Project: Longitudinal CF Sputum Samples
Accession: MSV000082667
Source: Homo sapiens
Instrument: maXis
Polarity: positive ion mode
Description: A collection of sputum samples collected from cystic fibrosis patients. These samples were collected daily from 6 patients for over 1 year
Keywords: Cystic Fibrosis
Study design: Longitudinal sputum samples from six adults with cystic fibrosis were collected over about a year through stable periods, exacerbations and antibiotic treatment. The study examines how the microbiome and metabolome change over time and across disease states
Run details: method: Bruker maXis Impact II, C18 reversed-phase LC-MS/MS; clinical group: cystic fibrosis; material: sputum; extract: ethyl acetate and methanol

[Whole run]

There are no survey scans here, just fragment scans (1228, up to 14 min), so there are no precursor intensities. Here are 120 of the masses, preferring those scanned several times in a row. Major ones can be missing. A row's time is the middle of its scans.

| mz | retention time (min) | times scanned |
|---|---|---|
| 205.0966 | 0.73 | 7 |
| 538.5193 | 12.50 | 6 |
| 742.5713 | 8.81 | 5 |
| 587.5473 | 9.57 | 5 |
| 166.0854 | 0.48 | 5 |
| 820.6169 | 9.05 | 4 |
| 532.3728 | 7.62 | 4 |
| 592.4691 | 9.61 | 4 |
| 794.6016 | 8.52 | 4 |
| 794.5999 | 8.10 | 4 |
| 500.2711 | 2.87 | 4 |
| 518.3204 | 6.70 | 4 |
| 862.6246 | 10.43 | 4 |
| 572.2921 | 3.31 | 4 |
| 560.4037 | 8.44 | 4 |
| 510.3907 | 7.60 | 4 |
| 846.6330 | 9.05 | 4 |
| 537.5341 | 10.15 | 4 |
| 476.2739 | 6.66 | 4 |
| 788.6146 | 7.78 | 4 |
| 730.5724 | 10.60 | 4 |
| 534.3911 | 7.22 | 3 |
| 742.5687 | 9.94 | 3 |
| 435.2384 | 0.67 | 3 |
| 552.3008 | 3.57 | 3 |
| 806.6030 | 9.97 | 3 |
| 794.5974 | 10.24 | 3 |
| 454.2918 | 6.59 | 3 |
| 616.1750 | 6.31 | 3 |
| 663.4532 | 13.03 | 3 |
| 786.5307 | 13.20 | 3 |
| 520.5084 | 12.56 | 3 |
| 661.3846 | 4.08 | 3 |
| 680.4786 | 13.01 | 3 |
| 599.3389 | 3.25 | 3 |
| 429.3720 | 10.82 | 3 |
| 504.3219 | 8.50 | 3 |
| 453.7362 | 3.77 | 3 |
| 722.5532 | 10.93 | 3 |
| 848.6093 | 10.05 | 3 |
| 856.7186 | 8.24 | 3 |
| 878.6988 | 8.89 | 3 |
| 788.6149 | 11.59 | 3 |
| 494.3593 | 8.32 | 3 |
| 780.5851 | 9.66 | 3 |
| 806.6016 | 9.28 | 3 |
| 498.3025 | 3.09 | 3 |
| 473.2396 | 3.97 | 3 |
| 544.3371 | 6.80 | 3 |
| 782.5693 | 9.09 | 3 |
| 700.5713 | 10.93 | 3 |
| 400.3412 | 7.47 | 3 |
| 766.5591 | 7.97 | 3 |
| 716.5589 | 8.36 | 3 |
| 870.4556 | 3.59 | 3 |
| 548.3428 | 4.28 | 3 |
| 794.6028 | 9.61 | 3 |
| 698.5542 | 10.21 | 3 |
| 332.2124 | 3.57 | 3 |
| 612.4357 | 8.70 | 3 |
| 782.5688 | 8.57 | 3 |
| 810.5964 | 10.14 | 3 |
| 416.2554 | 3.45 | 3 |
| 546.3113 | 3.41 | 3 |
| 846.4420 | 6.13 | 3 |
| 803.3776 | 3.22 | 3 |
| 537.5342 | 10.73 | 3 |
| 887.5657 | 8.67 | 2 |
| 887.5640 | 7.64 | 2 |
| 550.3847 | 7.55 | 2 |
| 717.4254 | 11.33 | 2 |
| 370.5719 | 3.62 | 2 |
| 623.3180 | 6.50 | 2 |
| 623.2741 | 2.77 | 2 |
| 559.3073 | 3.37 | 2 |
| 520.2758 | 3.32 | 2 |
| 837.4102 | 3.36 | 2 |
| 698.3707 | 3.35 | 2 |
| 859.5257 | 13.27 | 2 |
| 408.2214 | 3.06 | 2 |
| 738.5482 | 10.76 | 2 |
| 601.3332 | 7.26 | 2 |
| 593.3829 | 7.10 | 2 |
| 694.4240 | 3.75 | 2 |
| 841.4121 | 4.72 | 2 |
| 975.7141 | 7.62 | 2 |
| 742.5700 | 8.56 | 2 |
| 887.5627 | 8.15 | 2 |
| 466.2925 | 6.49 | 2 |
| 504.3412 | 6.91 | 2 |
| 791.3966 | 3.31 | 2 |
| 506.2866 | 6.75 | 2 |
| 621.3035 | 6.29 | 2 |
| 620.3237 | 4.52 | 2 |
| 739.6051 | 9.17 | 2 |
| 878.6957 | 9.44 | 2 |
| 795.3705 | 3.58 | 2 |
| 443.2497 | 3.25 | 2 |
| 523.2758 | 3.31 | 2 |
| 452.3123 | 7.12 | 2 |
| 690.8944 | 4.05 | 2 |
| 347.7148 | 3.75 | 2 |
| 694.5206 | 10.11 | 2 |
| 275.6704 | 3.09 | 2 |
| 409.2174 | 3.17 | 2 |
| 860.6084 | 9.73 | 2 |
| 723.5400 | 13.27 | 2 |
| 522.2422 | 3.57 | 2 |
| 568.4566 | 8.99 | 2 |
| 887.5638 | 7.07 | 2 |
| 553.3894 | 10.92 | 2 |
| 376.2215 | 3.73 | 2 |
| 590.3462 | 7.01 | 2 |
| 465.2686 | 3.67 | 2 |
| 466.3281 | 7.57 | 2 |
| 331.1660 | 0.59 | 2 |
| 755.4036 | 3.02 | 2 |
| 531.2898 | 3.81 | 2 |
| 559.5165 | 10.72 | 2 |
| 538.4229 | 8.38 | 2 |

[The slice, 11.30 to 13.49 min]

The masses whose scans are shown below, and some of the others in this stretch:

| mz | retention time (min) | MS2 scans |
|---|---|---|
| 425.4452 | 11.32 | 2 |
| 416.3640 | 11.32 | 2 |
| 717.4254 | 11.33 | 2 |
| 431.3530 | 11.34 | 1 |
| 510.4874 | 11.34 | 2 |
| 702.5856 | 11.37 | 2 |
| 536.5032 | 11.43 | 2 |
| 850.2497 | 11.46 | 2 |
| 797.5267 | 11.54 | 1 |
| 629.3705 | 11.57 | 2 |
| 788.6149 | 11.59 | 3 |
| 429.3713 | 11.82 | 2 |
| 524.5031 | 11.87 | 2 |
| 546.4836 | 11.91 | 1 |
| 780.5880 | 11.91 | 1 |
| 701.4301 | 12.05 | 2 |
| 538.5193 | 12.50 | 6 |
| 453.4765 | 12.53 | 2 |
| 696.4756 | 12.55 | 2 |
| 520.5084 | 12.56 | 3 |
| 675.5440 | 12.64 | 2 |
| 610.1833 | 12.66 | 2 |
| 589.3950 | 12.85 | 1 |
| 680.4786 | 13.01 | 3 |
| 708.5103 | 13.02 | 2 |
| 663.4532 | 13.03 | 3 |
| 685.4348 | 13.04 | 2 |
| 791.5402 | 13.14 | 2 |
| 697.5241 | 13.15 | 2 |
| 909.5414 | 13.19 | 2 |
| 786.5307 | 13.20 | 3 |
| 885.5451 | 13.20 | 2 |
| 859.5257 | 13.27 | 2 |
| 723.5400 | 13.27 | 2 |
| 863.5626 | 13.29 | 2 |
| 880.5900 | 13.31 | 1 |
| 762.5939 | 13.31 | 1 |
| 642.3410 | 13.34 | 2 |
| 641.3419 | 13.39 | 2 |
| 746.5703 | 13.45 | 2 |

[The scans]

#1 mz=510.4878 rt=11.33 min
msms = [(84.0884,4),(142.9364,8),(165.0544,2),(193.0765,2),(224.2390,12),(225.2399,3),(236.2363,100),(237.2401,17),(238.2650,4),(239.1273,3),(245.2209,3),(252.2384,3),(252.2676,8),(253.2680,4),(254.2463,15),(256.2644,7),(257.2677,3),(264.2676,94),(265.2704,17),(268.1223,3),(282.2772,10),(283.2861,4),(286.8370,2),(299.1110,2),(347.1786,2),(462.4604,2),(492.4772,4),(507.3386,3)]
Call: Assigned ions: 282.2772 C18H36NO+, 264.2676 C18H34N+, 254.2463 C16H32NO+, 236.2363 C16H30N+. Fragments are those of a ceramide. Mass fits Cer 32:1;O2, C32H63NO3, as [M+H]+. Sum composition; the individual chains are not resolved.

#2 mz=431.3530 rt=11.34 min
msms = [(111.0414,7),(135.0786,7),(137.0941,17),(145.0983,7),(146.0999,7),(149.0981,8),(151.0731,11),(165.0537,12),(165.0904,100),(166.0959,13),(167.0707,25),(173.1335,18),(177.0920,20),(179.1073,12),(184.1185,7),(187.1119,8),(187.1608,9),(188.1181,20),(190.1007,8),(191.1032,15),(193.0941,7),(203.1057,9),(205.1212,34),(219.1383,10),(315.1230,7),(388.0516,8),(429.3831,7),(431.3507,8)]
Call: Tentative formulas, best first: C28H47O3+, score 0.15.

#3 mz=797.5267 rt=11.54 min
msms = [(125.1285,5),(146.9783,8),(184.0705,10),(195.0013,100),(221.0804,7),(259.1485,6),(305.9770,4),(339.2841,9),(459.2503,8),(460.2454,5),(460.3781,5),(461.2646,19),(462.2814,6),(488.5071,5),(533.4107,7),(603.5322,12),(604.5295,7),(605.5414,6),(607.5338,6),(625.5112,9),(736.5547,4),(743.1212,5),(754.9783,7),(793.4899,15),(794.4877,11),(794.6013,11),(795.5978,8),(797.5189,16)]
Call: Likely formula C42H79O10P ([M+Na]+, ion C42H79NaO10P+). Confidence 0.89. Likely class: Glycerophospholipids.

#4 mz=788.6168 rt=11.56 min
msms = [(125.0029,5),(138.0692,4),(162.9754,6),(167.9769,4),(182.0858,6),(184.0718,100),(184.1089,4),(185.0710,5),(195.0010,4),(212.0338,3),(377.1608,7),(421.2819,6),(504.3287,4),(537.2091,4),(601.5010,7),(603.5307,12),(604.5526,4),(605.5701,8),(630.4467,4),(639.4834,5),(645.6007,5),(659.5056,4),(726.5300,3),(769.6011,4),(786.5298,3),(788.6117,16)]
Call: PC 36:1, C44H86NO8P, [M+H]+; phosphatidylcholine by its class-specific fragments.

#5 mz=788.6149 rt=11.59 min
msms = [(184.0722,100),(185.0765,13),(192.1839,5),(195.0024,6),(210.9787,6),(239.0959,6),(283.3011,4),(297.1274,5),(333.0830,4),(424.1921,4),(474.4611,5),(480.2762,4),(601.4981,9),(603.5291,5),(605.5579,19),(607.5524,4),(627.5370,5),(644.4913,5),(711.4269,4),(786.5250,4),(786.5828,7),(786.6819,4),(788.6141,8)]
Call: Peaks explained: 603.5291 C39H71O4+, 184.0722 C5H15NO4P+. PC 36:1, C44H86NO8P, [M+H]+; phosphatidylcholine by its class-specific fragments. Sum composition; the individual chains are not resolved.

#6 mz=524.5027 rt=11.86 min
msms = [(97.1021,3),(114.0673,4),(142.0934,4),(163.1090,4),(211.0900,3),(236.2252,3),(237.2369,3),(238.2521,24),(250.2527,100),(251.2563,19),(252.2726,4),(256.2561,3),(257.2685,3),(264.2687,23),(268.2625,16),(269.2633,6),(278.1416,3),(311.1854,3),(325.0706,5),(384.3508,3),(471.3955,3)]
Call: Likely formula C33H65NO3 ([M+H]+, ion C33H66NO3+). Confidence 0.96.

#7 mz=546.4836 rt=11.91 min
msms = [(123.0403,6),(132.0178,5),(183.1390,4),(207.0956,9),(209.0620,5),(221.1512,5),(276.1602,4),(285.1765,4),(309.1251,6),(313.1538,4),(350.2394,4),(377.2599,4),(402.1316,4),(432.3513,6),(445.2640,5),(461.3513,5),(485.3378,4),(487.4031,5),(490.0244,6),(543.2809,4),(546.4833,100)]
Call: Comes out with scan 6, and the two masses fit one molecule, C33H65NO3, as [M+H]+ there and [M+Na]+ here. That would make the ion C33H65NNaO3+.

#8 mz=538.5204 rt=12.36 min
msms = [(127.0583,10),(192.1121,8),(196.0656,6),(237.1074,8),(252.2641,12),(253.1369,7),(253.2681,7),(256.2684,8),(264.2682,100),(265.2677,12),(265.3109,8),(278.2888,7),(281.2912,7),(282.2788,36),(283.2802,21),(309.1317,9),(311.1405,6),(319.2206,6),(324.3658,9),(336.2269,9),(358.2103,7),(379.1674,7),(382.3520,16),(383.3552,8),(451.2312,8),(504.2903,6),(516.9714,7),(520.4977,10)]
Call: ceramide; Cer 18:1;O2/16:0; C34H67NO3; [M+H]+. Double-bond positions are not determined.

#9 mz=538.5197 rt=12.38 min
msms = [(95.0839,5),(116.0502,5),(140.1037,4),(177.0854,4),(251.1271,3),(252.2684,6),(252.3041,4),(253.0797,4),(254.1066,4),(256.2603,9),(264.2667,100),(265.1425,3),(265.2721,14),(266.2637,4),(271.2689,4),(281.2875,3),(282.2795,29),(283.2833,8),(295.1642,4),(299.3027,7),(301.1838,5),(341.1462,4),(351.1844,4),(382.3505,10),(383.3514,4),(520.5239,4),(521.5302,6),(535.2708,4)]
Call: ceramide; Cer 18:1;O2/16:0; C34H67NO3; [M+H]+. Double-bond positions are not determined.

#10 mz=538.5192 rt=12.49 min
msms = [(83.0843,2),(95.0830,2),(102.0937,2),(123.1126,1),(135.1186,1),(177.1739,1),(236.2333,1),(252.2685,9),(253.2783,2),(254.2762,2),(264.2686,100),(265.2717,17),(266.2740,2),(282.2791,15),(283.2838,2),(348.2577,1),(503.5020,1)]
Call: Assigned ions: 282.2791 C18H36NO+, 264.2686 C18H34N+. ceramide; Cer 18:1;O2/16:0; C34H67NO3; [M+H]+.

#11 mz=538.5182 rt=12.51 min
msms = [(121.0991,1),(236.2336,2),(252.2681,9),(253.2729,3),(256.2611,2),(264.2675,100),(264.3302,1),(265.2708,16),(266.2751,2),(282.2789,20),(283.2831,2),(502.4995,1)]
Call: Assigned ions: 282.2789 C18H36NO+, 264.2675 C18H34N+, 252.2681 C17H34N+. Fragments are those of a ceramide. Mass fits Cer 18:1;O2/16:0, C34H67NO3, as [M+H]+. Double-bond positions are not determined.

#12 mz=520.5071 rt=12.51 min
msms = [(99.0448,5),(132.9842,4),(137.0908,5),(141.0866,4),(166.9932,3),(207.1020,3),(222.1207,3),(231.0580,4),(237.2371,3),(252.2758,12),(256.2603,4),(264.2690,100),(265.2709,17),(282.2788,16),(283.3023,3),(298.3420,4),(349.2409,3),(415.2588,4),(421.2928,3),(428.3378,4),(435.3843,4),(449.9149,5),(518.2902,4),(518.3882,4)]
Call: Lipid: Cer 18:1;O2/16:0 (C34H67NO3, [M+H-H2O]+). Double-bond positions are not determined.

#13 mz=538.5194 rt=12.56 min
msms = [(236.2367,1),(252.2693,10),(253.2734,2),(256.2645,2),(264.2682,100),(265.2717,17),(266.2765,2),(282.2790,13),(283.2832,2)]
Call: Assigned product ions: 282.2790 C18H36NO+, 264.2682 C18H34N+. Lipid: Cer 18:1;O2/16:0 (C34H67NO3, [M+H]+). Double-bond positions are not determined.

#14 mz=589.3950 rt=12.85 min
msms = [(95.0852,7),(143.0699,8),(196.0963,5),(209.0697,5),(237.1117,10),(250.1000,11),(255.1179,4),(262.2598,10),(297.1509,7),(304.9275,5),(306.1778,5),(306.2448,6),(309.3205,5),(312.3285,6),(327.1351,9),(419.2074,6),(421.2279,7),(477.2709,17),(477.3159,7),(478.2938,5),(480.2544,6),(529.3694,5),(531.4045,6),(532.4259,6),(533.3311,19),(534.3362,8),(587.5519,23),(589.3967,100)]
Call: Precursor loses C4H8 to 533.3311. Tentative composition C33H57N4OS2+. Confidence 0.65.

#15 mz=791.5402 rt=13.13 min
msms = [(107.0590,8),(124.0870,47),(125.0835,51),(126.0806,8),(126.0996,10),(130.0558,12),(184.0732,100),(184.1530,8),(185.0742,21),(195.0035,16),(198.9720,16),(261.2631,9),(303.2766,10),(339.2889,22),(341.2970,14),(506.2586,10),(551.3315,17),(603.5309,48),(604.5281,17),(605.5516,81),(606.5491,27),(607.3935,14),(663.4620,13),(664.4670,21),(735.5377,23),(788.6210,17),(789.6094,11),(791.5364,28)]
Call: No confident match or formula.

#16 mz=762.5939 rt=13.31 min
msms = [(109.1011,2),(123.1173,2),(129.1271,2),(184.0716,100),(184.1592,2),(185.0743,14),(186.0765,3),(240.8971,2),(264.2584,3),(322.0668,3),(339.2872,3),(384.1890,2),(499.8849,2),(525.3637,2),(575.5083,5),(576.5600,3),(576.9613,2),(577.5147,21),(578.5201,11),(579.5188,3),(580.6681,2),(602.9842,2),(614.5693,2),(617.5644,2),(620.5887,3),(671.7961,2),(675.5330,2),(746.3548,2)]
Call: A weak lead: PC 34:0, C42H84NO8P, [M+H]+. A better scan would help confirm this. Confidence 0.50.

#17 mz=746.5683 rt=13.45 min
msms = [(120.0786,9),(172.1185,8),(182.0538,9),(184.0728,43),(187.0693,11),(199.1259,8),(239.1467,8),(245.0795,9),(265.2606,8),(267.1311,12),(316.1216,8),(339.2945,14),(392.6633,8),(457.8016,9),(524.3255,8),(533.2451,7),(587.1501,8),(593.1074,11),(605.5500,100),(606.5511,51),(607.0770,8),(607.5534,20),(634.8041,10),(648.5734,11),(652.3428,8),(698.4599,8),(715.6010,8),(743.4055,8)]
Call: Ion formula C41H81NO8P+; adduct and structure open. Confidence 0.99. Likely class: Glycerophospholipids.

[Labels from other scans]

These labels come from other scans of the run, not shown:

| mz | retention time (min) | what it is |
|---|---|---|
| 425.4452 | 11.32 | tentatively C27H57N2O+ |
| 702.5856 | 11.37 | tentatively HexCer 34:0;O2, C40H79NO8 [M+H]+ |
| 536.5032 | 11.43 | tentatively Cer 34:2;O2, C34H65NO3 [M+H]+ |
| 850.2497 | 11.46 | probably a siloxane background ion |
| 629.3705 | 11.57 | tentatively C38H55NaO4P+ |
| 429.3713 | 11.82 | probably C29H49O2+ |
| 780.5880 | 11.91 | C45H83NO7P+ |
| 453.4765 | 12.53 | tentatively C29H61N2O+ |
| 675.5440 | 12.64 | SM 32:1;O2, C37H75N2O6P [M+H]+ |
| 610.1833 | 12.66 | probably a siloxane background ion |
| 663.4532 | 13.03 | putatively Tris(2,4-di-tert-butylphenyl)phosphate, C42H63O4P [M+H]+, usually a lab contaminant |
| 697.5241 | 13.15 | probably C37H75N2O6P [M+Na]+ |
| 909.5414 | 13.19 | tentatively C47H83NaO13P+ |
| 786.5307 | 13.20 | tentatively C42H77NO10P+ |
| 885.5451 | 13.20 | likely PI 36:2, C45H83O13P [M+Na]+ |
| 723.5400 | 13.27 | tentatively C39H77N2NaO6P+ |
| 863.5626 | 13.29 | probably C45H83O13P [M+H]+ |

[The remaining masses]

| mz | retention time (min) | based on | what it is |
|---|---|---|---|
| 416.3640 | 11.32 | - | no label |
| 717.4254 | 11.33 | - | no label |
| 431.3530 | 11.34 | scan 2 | no label |
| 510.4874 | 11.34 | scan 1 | Cer 32:1;O2, C32H63NO3 [M+H]+ |
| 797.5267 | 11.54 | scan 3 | probably C42H79O10P [M+Na]+ |
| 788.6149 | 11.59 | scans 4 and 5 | PC 36:1, C44H86NO8P [M+H]+ |
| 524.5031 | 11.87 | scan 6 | probably C33H65NO3 [M+H]+ |
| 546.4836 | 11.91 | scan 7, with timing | probably [M+Na]+ of the molecule that gives 524.5031 (C33H65NO3) |
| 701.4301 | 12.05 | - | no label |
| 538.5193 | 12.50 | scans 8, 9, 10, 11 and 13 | Cer 18:1;O2/16:0, C34H67NO3 [M+H]+ |
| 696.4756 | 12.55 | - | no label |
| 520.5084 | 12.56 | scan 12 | Cer 18:1;O2/16:0, C34H67NO3 [M+H-H2O]+ |
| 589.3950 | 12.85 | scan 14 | tentatively C33H57N4OS2+ |
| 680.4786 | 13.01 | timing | probably [M+NH4]+ of the molecule that gives 663.4532 (putatively Tris(2,4-di-tert-butylphenyl)phosphate), usually a lab contaminant |
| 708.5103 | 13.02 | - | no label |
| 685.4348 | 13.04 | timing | probably [M+Na]+ of the molecule that gives 663.4532 (putatively Tris(2,4-di-tert-butylphenyl)phosphate), usually a lab contaminant |
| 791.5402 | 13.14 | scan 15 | no label |
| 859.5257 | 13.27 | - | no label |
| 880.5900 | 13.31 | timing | probably [M+NH4]+ of the molecule that gives 863.5626 (C45H83O13P) |
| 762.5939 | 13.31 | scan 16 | tentatively PC 34:0, C42H84NO8P [M+H]+ |
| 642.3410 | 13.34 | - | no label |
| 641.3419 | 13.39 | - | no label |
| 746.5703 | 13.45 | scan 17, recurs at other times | C41H81NO8P+ (perhaps background, or a peak's tail) |

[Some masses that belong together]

- At 11.87 min, 2 masses probably come from one molecule, C33H65NO3: 524.5031 [M+H]+ and 546.4836 [M+Na]+.
- At 13.03 min, 3 masses probably come from one molecule, putatively Tris(2,4-di-tert-butylphenyl)phosphate (C42H63O4P), usually a lab contaminant: 663.4532 [M+H]+, 685.4348 [M+Na]+ and 680.4786 [M+NH4]+.
- At 13.29 min, 2 masses probably come from one molecule, C45H83O13P: 863.5626 [M+H]+ and 880.5900 [M+NH4]+.